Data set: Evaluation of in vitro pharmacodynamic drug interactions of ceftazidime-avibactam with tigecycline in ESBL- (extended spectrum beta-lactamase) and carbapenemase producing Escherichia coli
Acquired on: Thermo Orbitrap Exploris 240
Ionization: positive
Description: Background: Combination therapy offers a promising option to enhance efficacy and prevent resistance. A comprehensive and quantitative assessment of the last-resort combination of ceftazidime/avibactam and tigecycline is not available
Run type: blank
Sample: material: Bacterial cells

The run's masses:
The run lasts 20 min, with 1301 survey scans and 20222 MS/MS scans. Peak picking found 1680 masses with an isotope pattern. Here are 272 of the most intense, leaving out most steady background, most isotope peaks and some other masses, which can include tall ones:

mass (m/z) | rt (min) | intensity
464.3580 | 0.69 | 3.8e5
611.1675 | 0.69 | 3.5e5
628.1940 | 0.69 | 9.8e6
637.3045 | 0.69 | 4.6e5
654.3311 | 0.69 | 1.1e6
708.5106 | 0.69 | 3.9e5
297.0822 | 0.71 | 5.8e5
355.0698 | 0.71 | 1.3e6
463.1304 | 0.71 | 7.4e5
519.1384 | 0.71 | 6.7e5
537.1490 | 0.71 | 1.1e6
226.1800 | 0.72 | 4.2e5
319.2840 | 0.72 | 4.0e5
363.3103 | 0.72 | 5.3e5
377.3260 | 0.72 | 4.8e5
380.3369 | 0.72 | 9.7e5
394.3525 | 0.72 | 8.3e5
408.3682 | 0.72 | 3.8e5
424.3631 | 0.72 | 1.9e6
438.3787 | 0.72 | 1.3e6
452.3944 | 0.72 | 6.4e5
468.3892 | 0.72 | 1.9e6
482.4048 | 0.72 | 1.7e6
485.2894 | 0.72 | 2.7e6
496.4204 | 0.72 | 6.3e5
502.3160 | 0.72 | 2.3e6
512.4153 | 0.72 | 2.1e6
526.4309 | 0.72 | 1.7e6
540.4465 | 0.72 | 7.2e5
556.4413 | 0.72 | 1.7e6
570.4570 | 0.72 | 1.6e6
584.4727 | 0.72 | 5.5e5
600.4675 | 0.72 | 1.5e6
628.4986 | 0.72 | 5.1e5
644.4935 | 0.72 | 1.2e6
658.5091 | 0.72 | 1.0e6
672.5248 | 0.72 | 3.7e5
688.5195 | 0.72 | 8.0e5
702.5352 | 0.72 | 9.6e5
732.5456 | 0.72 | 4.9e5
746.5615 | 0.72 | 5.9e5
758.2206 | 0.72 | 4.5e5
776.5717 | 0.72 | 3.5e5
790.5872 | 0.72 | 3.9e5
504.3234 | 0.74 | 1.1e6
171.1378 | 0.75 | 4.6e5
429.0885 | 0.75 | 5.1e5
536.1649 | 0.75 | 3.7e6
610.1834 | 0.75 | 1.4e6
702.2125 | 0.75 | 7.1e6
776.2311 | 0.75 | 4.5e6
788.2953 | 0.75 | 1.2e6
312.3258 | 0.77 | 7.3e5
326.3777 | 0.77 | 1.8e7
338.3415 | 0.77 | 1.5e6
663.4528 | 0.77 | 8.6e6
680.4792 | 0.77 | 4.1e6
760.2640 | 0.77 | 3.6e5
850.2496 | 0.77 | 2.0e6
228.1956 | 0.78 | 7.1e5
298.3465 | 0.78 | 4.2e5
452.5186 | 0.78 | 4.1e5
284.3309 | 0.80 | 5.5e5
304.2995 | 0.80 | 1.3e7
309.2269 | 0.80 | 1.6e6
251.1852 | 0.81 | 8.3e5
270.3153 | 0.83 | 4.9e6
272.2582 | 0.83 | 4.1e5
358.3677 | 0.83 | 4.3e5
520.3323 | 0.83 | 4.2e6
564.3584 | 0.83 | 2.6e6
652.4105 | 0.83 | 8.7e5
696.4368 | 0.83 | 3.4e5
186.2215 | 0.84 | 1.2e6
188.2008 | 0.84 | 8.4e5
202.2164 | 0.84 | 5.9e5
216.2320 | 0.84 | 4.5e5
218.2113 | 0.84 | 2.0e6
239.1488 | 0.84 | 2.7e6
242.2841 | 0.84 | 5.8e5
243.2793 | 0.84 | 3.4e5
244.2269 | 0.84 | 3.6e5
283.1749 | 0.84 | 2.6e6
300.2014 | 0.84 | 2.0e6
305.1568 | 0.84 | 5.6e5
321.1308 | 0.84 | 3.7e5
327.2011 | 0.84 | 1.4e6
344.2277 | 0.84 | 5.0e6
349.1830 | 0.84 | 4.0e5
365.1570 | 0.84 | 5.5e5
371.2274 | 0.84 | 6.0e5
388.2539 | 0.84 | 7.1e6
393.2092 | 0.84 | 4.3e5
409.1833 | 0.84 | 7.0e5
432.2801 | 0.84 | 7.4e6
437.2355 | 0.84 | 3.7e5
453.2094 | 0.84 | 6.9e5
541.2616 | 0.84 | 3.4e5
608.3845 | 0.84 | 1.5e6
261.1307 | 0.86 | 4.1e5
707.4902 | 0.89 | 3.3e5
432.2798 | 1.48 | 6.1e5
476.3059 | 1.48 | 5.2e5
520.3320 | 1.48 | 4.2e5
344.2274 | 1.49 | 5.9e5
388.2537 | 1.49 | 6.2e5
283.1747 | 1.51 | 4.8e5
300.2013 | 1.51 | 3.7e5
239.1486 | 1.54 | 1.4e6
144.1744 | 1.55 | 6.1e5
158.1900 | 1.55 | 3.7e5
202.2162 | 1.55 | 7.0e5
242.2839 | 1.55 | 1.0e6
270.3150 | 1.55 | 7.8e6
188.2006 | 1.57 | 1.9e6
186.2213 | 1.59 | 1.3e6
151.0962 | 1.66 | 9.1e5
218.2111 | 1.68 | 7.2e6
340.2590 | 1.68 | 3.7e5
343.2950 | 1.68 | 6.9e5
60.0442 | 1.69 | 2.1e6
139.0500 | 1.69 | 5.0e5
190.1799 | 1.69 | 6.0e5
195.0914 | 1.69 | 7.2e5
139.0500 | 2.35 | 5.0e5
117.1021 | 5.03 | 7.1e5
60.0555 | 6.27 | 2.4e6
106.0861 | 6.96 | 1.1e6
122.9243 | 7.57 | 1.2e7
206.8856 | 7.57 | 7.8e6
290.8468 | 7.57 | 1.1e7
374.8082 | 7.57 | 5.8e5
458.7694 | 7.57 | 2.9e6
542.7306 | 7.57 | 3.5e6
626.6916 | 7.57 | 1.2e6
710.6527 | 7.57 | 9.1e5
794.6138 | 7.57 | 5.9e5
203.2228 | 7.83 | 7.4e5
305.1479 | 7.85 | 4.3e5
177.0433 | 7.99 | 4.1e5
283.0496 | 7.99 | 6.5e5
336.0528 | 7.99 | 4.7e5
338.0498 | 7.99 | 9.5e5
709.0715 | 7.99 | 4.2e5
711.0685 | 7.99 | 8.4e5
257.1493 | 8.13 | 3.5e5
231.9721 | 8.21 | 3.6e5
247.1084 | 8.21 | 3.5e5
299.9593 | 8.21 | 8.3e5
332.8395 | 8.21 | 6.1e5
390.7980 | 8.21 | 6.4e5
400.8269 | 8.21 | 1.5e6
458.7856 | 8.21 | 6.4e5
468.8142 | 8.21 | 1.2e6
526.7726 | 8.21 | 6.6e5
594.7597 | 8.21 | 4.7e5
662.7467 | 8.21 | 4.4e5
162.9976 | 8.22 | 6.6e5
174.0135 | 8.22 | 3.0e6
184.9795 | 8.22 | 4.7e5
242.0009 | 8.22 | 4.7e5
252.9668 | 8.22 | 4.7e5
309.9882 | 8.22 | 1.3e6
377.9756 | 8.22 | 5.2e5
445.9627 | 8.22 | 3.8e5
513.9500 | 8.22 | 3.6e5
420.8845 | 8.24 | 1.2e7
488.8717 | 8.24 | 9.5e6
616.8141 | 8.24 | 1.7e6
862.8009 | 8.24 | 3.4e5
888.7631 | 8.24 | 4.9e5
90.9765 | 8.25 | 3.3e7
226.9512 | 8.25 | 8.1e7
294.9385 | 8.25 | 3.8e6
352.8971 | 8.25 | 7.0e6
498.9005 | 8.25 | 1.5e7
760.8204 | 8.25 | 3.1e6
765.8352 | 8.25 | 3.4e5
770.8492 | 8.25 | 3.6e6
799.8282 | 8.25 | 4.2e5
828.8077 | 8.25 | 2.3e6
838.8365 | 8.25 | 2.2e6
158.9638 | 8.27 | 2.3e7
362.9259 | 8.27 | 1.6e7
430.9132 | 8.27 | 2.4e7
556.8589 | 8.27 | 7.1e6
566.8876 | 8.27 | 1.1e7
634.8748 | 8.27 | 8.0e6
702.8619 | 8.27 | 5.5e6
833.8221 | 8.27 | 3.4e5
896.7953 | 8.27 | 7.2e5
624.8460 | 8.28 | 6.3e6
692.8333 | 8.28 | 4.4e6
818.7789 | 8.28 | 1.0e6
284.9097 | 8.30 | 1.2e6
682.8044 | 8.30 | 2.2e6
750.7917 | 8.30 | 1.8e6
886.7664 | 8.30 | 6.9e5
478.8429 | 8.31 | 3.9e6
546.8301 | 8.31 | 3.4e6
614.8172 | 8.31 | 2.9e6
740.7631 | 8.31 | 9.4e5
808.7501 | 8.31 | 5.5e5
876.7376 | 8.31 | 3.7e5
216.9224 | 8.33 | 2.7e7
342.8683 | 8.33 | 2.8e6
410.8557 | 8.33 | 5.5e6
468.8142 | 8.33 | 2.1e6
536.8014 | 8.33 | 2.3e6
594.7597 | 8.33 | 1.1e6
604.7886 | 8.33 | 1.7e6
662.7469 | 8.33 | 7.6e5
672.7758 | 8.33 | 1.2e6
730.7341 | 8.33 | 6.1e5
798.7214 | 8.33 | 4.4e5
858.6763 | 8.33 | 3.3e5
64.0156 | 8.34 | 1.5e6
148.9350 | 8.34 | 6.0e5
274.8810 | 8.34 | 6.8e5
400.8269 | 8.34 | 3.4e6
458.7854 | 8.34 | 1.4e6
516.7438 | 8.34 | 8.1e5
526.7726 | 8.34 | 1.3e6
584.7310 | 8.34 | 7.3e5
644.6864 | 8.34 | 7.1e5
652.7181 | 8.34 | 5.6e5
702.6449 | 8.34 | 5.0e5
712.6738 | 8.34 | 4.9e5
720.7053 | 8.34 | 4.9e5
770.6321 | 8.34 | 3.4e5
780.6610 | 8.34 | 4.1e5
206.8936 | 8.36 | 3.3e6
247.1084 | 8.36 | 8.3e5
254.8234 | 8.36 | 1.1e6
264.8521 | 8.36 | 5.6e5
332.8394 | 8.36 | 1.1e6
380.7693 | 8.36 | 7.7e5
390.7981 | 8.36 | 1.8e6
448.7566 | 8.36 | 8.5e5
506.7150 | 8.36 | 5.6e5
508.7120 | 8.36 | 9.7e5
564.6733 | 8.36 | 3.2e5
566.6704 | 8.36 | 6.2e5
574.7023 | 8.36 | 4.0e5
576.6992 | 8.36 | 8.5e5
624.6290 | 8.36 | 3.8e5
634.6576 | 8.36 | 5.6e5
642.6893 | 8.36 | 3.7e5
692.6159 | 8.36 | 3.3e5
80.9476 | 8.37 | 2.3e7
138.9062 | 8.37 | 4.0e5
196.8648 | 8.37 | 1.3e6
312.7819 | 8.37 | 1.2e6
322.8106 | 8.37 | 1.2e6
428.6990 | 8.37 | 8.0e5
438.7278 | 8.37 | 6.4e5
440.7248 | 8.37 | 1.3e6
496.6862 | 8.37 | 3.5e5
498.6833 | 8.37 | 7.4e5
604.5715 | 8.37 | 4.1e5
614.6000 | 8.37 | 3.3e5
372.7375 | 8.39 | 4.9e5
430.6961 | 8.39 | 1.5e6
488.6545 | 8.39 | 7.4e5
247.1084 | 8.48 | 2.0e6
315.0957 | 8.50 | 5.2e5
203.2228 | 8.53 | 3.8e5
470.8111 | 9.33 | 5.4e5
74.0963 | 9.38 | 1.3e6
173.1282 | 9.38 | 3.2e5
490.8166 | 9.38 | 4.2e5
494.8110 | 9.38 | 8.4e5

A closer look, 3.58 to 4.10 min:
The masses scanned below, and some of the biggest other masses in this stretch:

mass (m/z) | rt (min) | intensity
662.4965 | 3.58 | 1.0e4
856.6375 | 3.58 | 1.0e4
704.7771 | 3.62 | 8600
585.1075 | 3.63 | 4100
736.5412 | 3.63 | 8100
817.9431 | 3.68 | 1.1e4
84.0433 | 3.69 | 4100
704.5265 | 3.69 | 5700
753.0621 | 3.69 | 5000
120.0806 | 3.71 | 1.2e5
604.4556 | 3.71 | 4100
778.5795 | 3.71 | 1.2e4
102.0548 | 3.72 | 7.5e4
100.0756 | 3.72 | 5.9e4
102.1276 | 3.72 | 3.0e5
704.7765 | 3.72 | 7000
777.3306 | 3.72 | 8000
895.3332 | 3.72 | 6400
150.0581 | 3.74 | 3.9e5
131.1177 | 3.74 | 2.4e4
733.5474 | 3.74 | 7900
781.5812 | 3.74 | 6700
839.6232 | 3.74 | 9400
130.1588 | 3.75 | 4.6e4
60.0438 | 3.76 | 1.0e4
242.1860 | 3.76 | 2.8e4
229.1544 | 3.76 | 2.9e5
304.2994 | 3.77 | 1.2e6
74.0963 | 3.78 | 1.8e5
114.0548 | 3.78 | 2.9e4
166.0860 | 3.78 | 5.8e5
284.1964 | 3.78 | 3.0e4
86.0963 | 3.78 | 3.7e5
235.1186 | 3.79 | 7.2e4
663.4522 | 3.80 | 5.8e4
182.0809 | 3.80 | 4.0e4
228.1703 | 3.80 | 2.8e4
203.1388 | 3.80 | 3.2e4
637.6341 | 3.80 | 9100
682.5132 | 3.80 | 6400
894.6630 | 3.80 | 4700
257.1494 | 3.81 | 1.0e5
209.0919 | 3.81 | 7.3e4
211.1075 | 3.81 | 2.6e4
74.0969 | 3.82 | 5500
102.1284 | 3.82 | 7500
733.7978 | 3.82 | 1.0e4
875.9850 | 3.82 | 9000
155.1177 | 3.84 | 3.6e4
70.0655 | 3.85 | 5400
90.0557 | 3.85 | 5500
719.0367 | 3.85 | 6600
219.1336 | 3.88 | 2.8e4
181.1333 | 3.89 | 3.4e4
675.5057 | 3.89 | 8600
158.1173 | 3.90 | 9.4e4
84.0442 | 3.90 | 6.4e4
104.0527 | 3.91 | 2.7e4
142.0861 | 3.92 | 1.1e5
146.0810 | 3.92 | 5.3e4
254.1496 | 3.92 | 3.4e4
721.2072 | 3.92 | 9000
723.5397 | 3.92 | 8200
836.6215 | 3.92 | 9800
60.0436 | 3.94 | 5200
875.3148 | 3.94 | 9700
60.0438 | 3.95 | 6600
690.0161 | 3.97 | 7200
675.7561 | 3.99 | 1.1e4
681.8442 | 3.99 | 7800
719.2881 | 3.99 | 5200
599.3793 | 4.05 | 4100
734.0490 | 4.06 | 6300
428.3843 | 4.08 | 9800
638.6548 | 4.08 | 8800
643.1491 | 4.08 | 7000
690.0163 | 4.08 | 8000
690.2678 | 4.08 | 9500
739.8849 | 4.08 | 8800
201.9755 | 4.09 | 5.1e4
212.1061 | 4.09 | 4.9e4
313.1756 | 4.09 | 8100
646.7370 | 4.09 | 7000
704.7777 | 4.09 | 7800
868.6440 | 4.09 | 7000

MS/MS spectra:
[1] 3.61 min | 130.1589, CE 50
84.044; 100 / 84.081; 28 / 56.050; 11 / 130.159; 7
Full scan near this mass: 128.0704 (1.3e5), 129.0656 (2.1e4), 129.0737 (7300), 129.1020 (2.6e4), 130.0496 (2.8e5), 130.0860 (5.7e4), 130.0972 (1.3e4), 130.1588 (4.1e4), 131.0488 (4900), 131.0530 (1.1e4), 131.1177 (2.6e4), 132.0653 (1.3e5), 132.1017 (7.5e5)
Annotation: Best ion formula, uncertain: C8H20N+. Much of the strong signal is not assigned to this ion. The spectrum may be mixed.

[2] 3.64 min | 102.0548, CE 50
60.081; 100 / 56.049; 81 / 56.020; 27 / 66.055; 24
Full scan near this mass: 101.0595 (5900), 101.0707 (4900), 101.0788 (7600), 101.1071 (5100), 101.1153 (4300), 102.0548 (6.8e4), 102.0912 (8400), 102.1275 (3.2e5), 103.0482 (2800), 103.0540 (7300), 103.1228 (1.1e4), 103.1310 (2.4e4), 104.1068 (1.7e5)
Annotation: Likely formula C4H7NO2 ([M+H]+, ion C4H8NO2+). The spectrum may be mixed.

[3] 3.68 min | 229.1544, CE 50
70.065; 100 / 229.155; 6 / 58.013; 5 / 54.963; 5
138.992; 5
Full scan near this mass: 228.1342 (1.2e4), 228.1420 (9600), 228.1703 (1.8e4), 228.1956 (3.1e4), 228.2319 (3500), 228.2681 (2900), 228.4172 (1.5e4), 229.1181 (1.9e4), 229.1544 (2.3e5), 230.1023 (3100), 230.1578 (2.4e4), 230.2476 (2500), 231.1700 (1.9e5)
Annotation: Ion formula C11H21N2O3+; adduct and structure open. Class: Carboxylic acids and derivatives.
Annotated peaks: 229.155: precursor; 70.065: C4H8N+

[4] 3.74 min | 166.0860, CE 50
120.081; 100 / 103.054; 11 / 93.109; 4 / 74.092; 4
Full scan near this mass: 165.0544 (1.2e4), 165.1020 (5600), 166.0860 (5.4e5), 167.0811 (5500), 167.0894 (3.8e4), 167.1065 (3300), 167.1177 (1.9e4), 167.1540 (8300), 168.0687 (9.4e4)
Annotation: Likely formula C9H11NO2 ([M+H]+, ion C9H12NO2+).
Annotated peaks: 120.081: C8H10N+ loss of CH2O2; 103.054: C8H7+ loss of CH5NO2
Possible structures for C9H11NO2 [M+H]+ (probability): Phenylalanine, NC(Cc1ccccc1)C(=O)O, p=26%; Atrolactamide, CC(O)(C(N)=O)c1ccccc1, p=5%; something else, p=69%

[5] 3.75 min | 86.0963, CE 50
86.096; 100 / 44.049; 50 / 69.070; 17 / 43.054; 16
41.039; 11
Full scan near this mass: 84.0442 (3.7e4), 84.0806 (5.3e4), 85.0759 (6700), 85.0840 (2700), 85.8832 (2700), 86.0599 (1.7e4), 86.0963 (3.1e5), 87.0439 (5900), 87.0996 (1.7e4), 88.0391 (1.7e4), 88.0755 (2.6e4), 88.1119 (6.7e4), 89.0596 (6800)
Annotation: Ion formula C5H12N+; adduct and structure open. May be an in-source fragment.
Annotated peaks: 86.096: precursor; 69.070: C5H9+ loss of NH3; 44.049: C2H6N+ loss of C3H6; 43.054: C3H7+ loss of C2H5N; 41.039: C3H5+ loss of C2H7N

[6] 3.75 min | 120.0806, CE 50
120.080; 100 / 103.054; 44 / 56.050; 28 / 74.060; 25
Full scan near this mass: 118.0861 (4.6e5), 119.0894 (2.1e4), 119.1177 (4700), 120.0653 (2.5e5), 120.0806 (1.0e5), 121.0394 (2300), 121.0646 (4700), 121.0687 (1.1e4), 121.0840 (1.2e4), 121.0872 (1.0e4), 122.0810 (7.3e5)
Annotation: Ion formula C8H10N+; adduct and structure open.
Annotated peaks: 120.080: precursor; 103.054: C8H7+ loss of NH3; 56.050: C3H6N+ loss of C5H4

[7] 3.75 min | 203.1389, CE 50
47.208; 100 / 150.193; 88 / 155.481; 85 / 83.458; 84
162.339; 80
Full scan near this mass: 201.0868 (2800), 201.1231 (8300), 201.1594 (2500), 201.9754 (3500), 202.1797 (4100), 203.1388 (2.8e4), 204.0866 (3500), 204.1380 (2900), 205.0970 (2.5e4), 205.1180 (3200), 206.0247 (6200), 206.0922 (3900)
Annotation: Best ion formula, uncertain: C9H19N2O3+. This scan alone may not settle the call. Much of the strong signal is not assigned to this ion.

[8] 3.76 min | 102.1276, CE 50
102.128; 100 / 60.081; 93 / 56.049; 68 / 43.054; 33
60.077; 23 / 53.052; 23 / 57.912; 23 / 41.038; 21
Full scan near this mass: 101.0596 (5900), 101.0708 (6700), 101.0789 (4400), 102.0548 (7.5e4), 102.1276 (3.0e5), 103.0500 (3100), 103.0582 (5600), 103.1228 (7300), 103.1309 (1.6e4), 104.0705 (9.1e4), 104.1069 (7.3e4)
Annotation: Ion formula C6H16N+; adduct and structure open. Class: Organonitrogen compounds.
Annotated peaks: 102.128: precursor; 60.081: C3H10N+ loss of C3H6; 43.054: C3H7+ loss of C3H9N; 41.038: C3H5+

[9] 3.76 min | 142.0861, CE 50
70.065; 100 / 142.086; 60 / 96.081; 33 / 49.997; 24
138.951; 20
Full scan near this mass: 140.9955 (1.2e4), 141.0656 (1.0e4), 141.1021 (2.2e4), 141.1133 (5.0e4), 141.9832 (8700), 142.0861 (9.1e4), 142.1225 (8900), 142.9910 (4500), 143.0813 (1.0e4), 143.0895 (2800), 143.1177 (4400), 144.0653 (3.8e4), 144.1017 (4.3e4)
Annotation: Ion formula C7H12NO2+; adduct and structure open.
Annotated peaks: 142.086: precursor; 96.081: C6H10N+ loss of CH2O2; 70.065: C4H8N+ loss of C3H4O2

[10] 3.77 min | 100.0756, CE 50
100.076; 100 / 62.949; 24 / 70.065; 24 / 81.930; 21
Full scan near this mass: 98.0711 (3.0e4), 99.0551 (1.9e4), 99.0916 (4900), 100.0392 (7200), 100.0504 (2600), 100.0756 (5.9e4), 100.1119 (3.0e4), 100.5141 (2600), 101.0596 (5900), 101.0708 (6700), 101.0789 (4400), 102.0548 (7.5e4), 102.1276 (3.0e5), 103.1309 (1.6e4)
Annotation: Best ion formula, uncertain: C5H10NO+.

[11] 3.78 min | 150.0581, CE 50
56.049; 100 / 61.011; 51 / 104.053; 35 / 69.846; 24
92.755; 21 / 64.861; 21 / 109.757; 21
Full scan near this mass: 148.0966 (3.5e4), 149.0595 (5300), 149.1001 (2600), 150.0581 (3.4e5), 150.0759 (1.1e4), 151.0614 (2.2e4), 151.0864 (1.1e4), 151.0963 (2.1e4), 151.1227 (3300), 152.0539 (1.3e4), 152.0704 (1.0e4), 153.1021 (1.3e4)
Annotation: Ion formula C5H12NO2S+; adduct and structure open.
Annotated peaks: 104.053: C4H10NS+ loss of CH2O2; 61.011: C2H5S+ loss of C3H7NO2; 56.049: C3H6N+ loss of C2H6O2S
Possible structures for C5H11NO2S [M+H]+ (probability): Methionine, CSCCC(N)C(=O)O, p=32%; something else, p=68%

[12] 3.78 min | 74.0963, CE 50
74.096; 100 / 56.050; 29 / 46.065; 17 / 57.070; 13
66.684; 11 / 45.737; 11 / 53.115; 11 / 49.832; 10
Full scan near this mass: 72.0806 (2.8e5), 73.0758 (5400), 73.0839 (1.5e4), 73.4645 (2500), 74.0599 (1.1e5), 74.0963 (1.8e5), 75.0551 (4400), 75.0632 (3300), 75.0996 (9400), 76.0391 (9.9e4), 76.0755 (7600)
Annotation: Ion formula C4H12N+; adduct and structure open.

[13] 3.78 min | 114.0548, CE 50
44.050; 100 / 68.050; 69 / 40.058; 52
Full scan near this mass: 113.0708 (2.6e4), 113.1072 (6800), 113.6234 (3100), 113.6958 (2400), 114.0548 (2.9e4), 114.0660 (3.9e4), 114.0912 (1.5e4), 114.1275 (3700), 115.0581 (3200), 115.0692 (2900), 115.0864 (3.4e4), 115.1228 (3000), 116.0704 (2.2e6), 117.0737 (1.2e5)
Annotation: Ion formula C5H8NO2+; adduct and structure open. Class: Carboxylic acids and derivatives.
Annotated peaks: 68.050: C4H6N+ loss of CH2O2; 44.050: C2H6N+ loss of C3H2O2
Possible structures for C5H7NO2 [M+H]+ (probability): 1-Pyrroline-5-carboxylic acid, O=C(O)C1CCC=N1, p=18%; 2,5-Dihydro-1H-pyrrole-2-carboxylic acid, O=C(O)C1C=CCN1, p=5%; Acetic acid, 2-(prop-2-ynylamino)-, C#CCNCC(=O)O, p=4%; something else, p=73%

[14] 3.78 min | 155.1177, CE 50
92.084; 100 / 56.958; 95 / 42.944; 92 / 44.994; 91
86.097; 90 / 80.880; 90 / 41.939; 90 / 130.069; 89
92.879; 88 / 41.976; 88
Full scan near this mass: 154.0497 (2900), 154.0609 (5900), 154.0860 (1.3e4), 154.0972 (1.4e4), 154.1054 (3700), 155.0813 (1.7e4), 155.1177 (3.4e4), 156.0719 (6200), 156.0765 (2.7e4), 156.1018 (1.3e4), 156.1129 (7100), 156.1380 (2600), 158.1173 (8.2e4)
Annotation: Ion formula C8H15N2O+; adduct and structure open. This scan alone may not settle the call. Much of the strong signal is not assigned to this ion.

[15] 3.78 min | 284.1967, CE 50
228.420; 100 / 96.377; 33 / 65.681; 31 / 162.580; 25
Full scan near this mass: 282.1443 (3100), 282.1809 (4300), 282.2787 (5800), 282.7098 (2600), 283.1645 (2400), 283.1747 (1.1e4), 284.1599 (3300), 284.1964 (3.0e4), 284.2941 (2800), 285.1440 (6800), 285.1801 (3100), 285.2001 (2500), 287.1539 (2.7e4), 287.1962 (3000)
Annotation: Best ion formula, uncertain: C14H26N3O3+. This ion alone may not settle the call. Much of the strong signal is not assigned to this ion.

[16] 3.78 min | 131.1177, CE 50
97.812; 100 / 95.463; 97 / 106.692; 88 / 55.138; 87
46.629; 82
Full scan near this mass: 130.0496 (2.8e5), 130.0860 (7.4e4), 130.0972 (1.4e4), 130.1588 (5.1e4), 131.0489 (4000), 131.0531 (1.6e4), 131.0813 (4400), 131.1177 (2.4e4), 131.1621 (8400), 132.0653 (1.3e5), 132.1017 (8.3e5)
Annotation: Ion formula C6H15N2O+; adduct and structure open. This scan alone may not settle the call. Much of the strong signal is not assigned to this ion. The spectrum may be mixed.

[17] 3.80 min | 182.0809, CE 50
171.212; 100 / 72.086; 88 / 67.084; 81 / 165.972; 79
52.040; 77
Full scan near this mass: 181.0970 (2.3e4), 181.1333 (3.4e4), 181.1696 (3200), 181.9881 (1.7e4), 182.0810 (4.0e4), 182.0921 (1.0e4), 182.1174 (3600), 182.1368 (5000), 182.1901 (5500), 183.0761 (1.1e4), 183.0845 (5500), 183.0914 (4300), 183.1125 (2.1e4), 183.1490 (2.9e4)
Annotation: Ion formula C9H12NO3+; adduct and structure open. This scan alone may not settle the call. Much of the strong signal is not assigned to this ion. The spectrum may be mixed.

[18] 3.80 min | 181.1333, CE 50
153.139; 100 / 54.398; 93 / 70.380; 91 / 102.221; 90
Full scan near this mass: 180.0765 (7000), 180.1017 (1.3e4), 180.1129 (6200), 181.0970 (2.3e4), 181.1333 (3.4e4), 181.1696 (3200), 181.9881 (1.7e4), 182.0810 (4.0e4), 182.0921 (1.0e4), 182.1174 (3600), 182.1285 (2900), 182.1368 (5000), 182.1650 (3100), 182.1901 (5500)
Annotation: Ion formula C10H17N2O+; adduct and structure open. This scan alone may not settle the call. Much of the strong signal is not assigned to this ion. The spectrum may be mixed.

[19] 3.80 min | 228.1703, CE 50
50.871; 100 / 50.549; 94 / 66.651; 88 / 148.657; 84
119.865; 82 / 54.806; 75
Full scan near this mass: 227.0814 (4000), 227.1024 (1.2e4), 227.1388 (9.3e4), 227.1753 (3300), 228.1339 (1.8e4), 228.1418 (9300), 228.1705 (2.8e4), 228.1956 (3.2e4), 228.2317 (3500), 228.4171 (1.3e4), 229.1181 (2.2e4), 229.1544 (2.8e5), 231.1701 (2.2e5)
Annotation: Ion formula C11H22N3O2+; adduct and structure open. This scan alone may not settle the call. The spectrum may be mixed.

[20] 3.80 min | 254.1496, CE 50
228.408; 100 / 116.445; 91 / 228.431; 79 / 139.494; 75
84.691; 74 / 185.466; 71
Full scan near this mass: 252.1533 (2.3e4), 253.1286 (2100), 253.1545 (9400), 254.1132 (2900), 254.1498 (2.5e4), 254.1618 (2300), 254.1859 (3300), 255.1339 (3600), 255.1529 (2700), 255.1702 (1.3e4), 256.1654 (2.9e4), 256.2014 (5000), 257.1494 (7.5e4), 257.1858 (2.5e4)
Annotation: Ion formula C12H20N3O3+; adduct and structure open. This scan alone may not settle the call. Much of the strong signal is not assigned to this ion.

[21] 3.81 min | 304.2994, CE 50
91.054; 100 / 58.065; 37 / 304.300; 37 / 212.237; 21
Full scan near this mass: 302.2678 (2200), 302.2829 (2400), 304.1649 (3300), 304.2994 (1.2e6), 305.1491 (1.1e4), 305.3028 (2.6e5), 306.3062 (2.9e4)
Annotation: Benzododecinium, CCCCCCCCCCCC[N+](C)(C)Cc1ccccc1 or a close isomer (C21H38N, [M]+). Class: Benzene and substituted derivatives.
Annotated peaks: 304.300: precursor; 212.237: C14H30N+ loss of C7H8; 91.054: C7H7+; 58.065: C3H8N+

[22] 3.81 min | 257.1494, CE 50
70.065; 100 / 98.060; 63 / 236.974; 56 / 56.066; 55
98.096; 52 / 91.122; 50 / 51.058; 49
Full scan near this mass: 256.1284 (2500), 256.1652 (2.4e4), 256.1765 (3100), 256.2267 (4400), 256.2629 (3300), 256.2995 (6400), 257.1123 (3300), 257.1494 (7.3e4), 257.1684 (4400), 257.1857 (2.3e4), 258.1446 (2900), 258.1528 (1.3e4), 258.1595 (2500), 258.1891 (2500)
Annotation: Likely formula C12H20N2O4 ([M+H]+, ion C12H21N2O4+). Class: Carboxylic acids and derivatives. This scan alone may not settle the call.
Annotated peaks: 98.096: C6H12N+; 98.060: C5H8NO+; 70.065: C4H8N+
Possible structures for C12H20N2O4 [M+H]+ (probability): CCC(C)C(NC(=O)CN1CCCC1=O)C(=O)O, p=9%; CC(C)CC(NC(=O)C1CCCN1C=O)C(=O)O (in silico), p=5%; CCC(C)C(NC(=O)C1CCCN1C=O)C(=O)O (in silico), p=5%; CC(C)CC(NC(=O)CN1CCCC1=O)C(=O)O, p=3%; something else, p=78%

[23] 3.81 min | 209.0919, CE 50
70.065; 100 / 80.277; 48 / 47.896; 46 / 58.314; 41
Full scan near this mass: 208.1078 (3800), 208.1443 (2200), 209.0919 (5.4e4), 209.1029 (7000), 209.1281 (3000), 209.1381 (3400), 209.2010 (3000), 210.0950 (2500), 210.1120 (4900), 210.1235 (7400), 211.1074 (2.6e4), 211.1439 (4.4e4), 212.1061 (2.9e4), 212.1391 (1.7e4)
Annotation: Ion formula C10H13N2O3+; adduct and structure open. This scan alone may not settle the call. Much of the strong signal is not assigned to this ion.

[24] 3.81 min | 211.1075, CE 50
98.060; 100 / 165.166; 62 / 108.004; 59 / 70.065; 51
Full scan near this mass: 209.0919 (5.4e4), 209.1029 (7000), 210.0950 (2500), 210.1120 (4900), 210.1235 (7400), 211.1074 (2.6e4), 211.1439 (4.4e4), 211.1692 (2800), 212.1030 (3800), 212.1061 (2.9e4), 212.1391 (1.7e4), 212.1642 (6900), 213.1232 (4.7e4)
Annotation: Best ion formula, uncertain: C10H15N2O3+. The spectrum may be mixed.
Annotated peaks: 98.060: C5H8NO+; 70.065: C4H8N+

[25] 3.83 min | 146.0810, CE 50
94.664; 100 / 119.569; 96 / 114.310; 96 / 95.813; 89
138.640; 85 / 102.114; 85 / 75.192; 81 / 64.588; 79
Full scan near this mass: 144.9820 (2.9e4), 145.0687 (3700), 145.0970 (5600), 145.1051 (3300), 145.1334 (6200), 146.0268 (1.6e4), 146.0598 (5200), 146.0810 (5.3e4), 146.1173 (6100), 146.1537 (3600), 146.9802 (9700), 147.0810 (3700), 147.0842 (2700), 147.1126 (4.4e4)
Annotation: Ion formula C6H12NO3+; adduct and structure open. This scan alone may not settle the call. Much of the strong signal is not assigned to this ion.

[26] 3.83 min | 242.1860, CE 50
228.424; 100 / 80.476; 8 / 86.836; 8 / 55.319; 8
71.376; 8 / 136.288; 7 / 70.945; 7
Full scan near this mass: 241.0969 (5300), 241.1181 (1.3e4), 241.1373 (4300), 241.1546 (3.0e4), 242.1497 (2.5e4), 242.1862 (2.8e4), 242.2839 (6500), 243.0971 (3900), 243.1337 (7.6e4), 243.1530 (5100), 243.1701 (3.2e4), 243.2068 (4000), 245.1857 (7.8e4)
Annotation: Ion formula C12H24N3O2+; adduct and structure open. This scan alone may not settle the call. Much of the strong signal is not assigned to this ion. The spectrum may be mixed.

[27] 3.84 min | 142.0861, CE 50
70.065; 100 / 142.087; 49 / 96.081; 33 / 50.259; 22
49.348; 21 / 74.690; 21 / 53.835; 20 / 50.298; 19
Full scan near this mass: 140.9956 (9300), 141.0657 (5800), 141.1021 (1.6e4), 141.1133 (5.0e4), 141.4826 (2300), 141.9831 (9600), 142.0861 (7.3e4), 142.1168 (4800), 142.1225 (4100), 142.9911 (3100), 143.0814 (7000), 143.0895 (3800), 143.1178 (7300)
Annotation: Ion formula C7H12NO2+; adduct and structure open.
Annotated peaks: 142.087: precursor; 96.081: C6H10N+ loss of CH2O2; 70.065: C4H8N+ loss of C3H4O2
Possible structures for C7H11NO2 [M+H]+ (probability): CC1OC(=O)C2CCCN12, p=14%; something else, p=86%

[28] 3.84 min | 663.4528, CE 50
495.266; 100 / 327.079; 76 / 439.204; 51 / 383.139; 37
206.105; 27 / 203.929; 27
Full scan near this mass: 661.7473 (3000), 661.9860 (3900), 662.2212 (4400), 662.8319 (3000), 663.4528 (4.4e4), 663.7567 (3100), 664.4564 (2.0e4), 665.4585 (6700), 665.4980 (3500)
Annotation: Likely Tris(2,4-di-tert-butylphenyl)phosphate, CC(C)(C)c1ccc(OP(=O)(Oc2ccc(C(C)(C)C)cc2C(C)(C)C)Oc2ccc(C(C)(C)C)cc2C(C)(C)C)c(C(C)(C)C)c1 or a close isomer (C42H63O4P, [M+H]+). Class: Organic phosphoric acids and derivatives.
Annotated peaks: 495.266: C30H40O4P+; 439.204: C26H32O4P+; 327.079: C18H16O4P+
Possible structures for C42H63O4P [M+H]+ (probability): Tris(2,4-di-tert-butylphenyl)phosphate, CC(C)(C)c1ccc(OP(=O)(Oc2ccc(C(C)(C)C)cc2C(C)(C)C)Oc2ccc(C(C)(C)C)cc2C(C)(C)C)c(C(C)(C)C)c1, p=41%; tris(3,5-ditert-butylphenyl) phosphate, CC(C)(C)c1cc(OP(=O)(Oc2cc(C(C)(C)C)cc(C(C)(C)C)c2)Oc2cc(C(C)(C)C)cc(C(C)(C)C)c2)cc(C(C)(C)C)c1, p=3%; something else, p=56%

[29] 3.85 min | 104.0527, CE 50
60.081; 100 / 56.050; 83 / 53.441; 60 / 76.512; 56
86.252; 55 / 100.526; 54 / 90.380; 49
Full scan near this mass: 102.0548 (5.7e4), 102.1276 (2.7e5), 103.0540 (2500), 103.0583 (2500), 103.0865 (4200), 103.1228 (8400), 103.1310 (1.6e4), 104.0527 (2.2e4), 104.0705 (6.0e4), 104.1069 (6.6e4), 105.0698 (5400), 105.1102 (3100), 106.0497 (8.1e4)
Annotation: Ion formula C4H10NS+; adduct and structure open. This scan alone may not settle the call. The spectrum may be mixed.

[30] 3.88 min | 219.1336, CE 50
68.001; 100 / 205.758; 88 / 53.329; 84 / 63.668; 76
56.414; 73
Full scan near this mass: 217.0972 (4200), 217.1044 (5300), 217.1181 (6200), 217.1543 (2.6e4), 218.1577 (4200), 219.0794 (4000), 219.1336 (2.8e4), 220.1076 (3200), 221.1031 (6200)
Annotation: Ion formula C9H19N2O4+; adduct and structure open. This scan alone may not settle the call. Much of the strong signal is not assigned to this ion.

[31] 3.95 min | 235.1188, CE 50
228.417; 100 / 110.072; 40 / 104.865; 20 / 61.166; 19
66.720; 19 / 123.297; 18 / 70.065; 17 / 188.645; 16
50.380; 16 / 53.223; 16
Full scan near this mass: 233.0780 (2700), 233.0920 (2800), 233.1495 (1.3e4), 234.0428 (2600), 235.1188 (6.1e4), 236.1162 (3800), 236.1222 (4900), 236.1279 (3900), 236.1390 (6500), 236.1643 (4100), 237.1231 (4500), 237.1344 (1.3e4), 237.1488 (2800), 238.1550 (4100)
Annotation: [M+H]+ of C11H14N4O2, probably Cyclo(his-pro), O=C1C(Cc2cnc[nH]2)N=C(O)C2CCCN12. Much of the strong signal is not assigned to this ion.

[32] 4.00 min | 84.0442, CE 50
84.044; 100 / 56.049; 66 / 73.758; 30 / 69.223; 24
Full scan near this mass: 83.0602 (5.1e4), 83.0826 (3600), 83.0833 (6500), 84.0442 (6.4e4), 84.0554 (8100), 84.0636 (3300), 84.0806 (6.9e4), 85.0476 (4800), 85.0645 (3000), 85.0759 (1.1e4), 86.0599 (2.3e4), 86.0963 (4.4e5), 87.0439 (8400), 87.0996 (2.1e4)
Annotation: Ion formula C4H6NO+; adduct and structure open. This scan alone may not settle the call. The spectrum may be mixed.
Annotated peaks: 84.044: precursor; 56.049: C3H6N+ loss of CO

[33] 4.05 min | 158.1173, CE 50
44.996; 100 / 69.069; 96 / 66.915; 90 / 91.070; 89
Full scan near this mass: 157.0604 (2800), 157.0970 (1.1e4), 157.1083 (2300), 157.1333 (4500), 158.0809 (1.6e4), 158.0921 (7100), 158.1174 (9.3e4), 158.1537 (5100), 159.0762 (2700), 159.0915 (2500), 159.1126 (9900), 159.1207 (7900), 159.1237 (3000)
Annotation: Ion formula C8H16NO2+; adduct and structure open.
Annotated peaks: 69.069: C5H9+ loss of C3H7NO2; 44.996: CHO2+

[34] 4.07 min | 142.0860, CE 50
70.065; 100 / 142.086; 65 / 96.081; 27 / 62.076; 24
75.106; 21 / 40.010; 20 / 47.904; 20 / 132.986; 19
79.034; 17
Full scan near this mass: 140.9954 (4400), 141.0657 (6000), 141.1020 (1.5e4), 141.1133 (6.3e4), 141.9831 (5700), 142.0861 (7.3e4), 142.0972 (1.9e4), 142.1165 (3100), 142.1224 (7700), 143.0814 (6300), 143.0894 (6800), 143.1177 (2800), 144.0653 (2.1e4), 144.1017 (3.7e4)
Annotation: Ion formula C7H12NO2+; adduct and structure open.
Annotated peaks: 142.086: precursor; 96.081: C6H10N+ loss of CH2O2; 70.065: C4H8N+ loss of C3H4O2

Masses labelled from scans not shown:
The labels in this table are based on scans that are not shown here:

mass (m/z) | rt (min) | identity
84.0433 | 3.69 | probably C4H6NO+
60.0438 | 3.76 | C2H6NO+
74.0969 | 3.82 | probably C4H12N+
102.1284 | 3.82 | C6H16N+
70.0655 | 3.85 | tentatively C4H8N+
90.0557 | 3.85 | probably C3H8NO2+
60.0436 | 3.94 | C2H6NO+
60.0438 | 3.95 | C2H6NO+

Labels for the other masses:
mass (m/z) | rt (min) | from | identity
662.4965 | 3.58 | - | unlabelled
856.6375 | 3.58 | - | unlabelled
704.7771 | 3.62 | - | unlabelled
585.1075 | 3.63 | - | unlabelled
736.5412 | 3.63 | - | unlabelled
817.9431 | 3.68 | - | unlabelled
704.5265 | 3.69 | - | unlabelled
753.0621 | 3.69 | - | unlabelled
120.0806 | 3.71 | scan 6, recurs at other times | C8H10N+ (perhaps background, or a peak's tail)
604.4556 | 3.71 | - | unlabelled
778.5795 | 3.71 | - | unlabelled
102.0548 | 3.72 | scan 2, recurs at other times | probably C4H7NO2 [M+H]+ (the spectrum may be mixed) (perhaps background, or a peak's tail)
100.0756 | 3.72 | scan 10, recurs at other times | tentatively C5H10NO+ (perhaps background, or a peak's tail)
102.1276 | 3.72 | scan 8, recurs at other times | C6H16N+ (perhaps background, or a peak's tail)
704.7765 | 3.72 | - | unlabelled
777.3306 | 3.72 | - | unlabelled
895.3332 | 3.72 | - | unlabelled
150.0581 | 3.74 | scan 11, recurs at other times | C5H12NO2S+ (perhaps background, or a peak's tail)
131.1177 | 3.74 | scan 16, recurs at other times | probably C6H15N2O+ (the spectrum may be mixed) (perhaps background, or a peak's tail)
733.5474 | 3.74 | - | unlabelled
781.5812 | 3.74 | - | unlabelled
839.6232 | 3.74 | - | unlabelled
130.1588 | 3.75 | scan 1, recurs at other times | tentatively C8H20N+ (the spectrum may be mixed) (perhaps background, or a peak's tail)
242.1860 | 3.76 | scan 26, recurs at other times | probably C12H24N3O2+ (the spectrum may be mixed) (perhaps background, or a peak's tail)
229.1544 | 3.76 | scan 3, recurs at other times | C11H21N2O3+ (perhaps background, or a peak's tail)
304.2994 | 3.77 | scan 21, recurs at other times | Benzododecinium or an isomer, C21H38N [M]+, usually a lab contaminant (perhaps background, or a peak's tail)
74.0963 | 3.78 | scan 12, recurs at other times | probably C4H12N+ (perhaps background, or a peak's tail)
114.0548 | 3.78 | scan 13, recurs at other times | C5H8NO2+ (perhaps background, or a peak's tail)
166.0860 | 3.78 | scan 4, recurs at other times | probably C9H11NO2 [M+H]+ (perhaps background, or a peak's tail)
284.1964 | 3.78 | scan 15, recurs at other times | tentatively C14H26N3O3+ (the spectrum may be mixed) (perhaps background, or a peak's tail)
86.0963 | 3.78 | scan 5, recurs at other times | C5H12N+ (perhaps background, or a peak's tail)
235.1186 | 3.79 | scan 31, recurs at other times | likely Cyclo(his-pro), C11H14N4O2 [M+H]+ (the spectrum may be mixed) (perhaps background, or a peak's tail)
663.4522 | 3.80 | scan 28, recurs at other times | likely Tris(2,4-di-tert-butylphenyl)phosphate or an isomer, C42H63O4P [M+H]+, usually a lab contaminant (perhaps background, or a peak's tail)
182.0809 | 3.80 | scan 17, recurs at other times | probably C9H12NO3+ (the spectrum may be mixed) (perhaps background, or a peak's tail)
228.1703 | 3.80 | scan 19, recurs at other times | probably C11H22N3O2+ (the spectrum may be mixed) (perhaps background, or a peak's tail)
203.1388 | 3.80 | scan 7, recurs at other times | tentatively C9H19N2O3+ (the spectrum may be mixed) (perhaps background, or a peak's tail)
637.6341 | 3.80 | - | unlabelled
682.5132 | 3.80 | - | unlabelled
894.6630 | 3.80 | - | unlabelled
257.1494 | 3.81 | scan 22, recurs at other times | probably C12H20N2O4 [M+H]+ (perhaps background, or a peak's tail)
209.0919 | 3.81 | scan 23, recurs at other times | probably C10H13N2O3+ (the spectrum may be mixed) (perhaps background, or a peak's tail)
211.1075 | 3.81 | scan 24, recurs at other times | tentatively C10H15N2O3+ (the spectrum may be mixed) (perhaps background, or a peak's tail)
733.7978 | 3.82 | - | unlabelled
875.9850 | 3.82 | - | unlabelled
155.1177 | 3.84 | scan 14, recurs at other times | probably C8H15N2O+ (the spectrum may be mixed) (perhaps background, or a peak's tail)
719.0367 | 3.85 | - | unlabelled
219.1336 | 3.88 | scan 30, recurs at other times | probably C9H19N2O4+ (the spectrum may be mixed) (perhaps background, or a peak's tail)
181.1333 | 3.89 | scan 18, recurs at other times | probably C10H17N2O+ (the spectrum may be mixed) (perhaps background, or a peak's tail)
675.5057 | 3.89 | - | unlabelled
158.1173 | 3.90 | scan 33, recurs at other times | C8H16NO2+ (perhaps background, or a peak's tail)
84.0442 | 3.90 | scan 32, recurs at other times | probably C4H6NO+ (the spectrum may be mixed) (perhaps background, or a peak's tail)
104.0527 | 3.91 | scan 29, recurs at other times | probably C4H10NS+ (the spectrum may be mixed) (perhaps background, or a peak's tail)
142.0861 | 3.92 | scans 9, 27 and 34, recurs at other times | C7H12NO2+ (perhaps background, or a peak's tail)
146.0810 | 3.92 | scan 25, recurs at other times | probably C6H12NO3+ (the spectrum may be mixed) (perhaps background, or a peak's tail)
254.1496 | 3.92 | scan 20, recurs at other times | probably C12H20N3O3+ (the spectrum may be mixed) (perhaps background, or a peak's tail)
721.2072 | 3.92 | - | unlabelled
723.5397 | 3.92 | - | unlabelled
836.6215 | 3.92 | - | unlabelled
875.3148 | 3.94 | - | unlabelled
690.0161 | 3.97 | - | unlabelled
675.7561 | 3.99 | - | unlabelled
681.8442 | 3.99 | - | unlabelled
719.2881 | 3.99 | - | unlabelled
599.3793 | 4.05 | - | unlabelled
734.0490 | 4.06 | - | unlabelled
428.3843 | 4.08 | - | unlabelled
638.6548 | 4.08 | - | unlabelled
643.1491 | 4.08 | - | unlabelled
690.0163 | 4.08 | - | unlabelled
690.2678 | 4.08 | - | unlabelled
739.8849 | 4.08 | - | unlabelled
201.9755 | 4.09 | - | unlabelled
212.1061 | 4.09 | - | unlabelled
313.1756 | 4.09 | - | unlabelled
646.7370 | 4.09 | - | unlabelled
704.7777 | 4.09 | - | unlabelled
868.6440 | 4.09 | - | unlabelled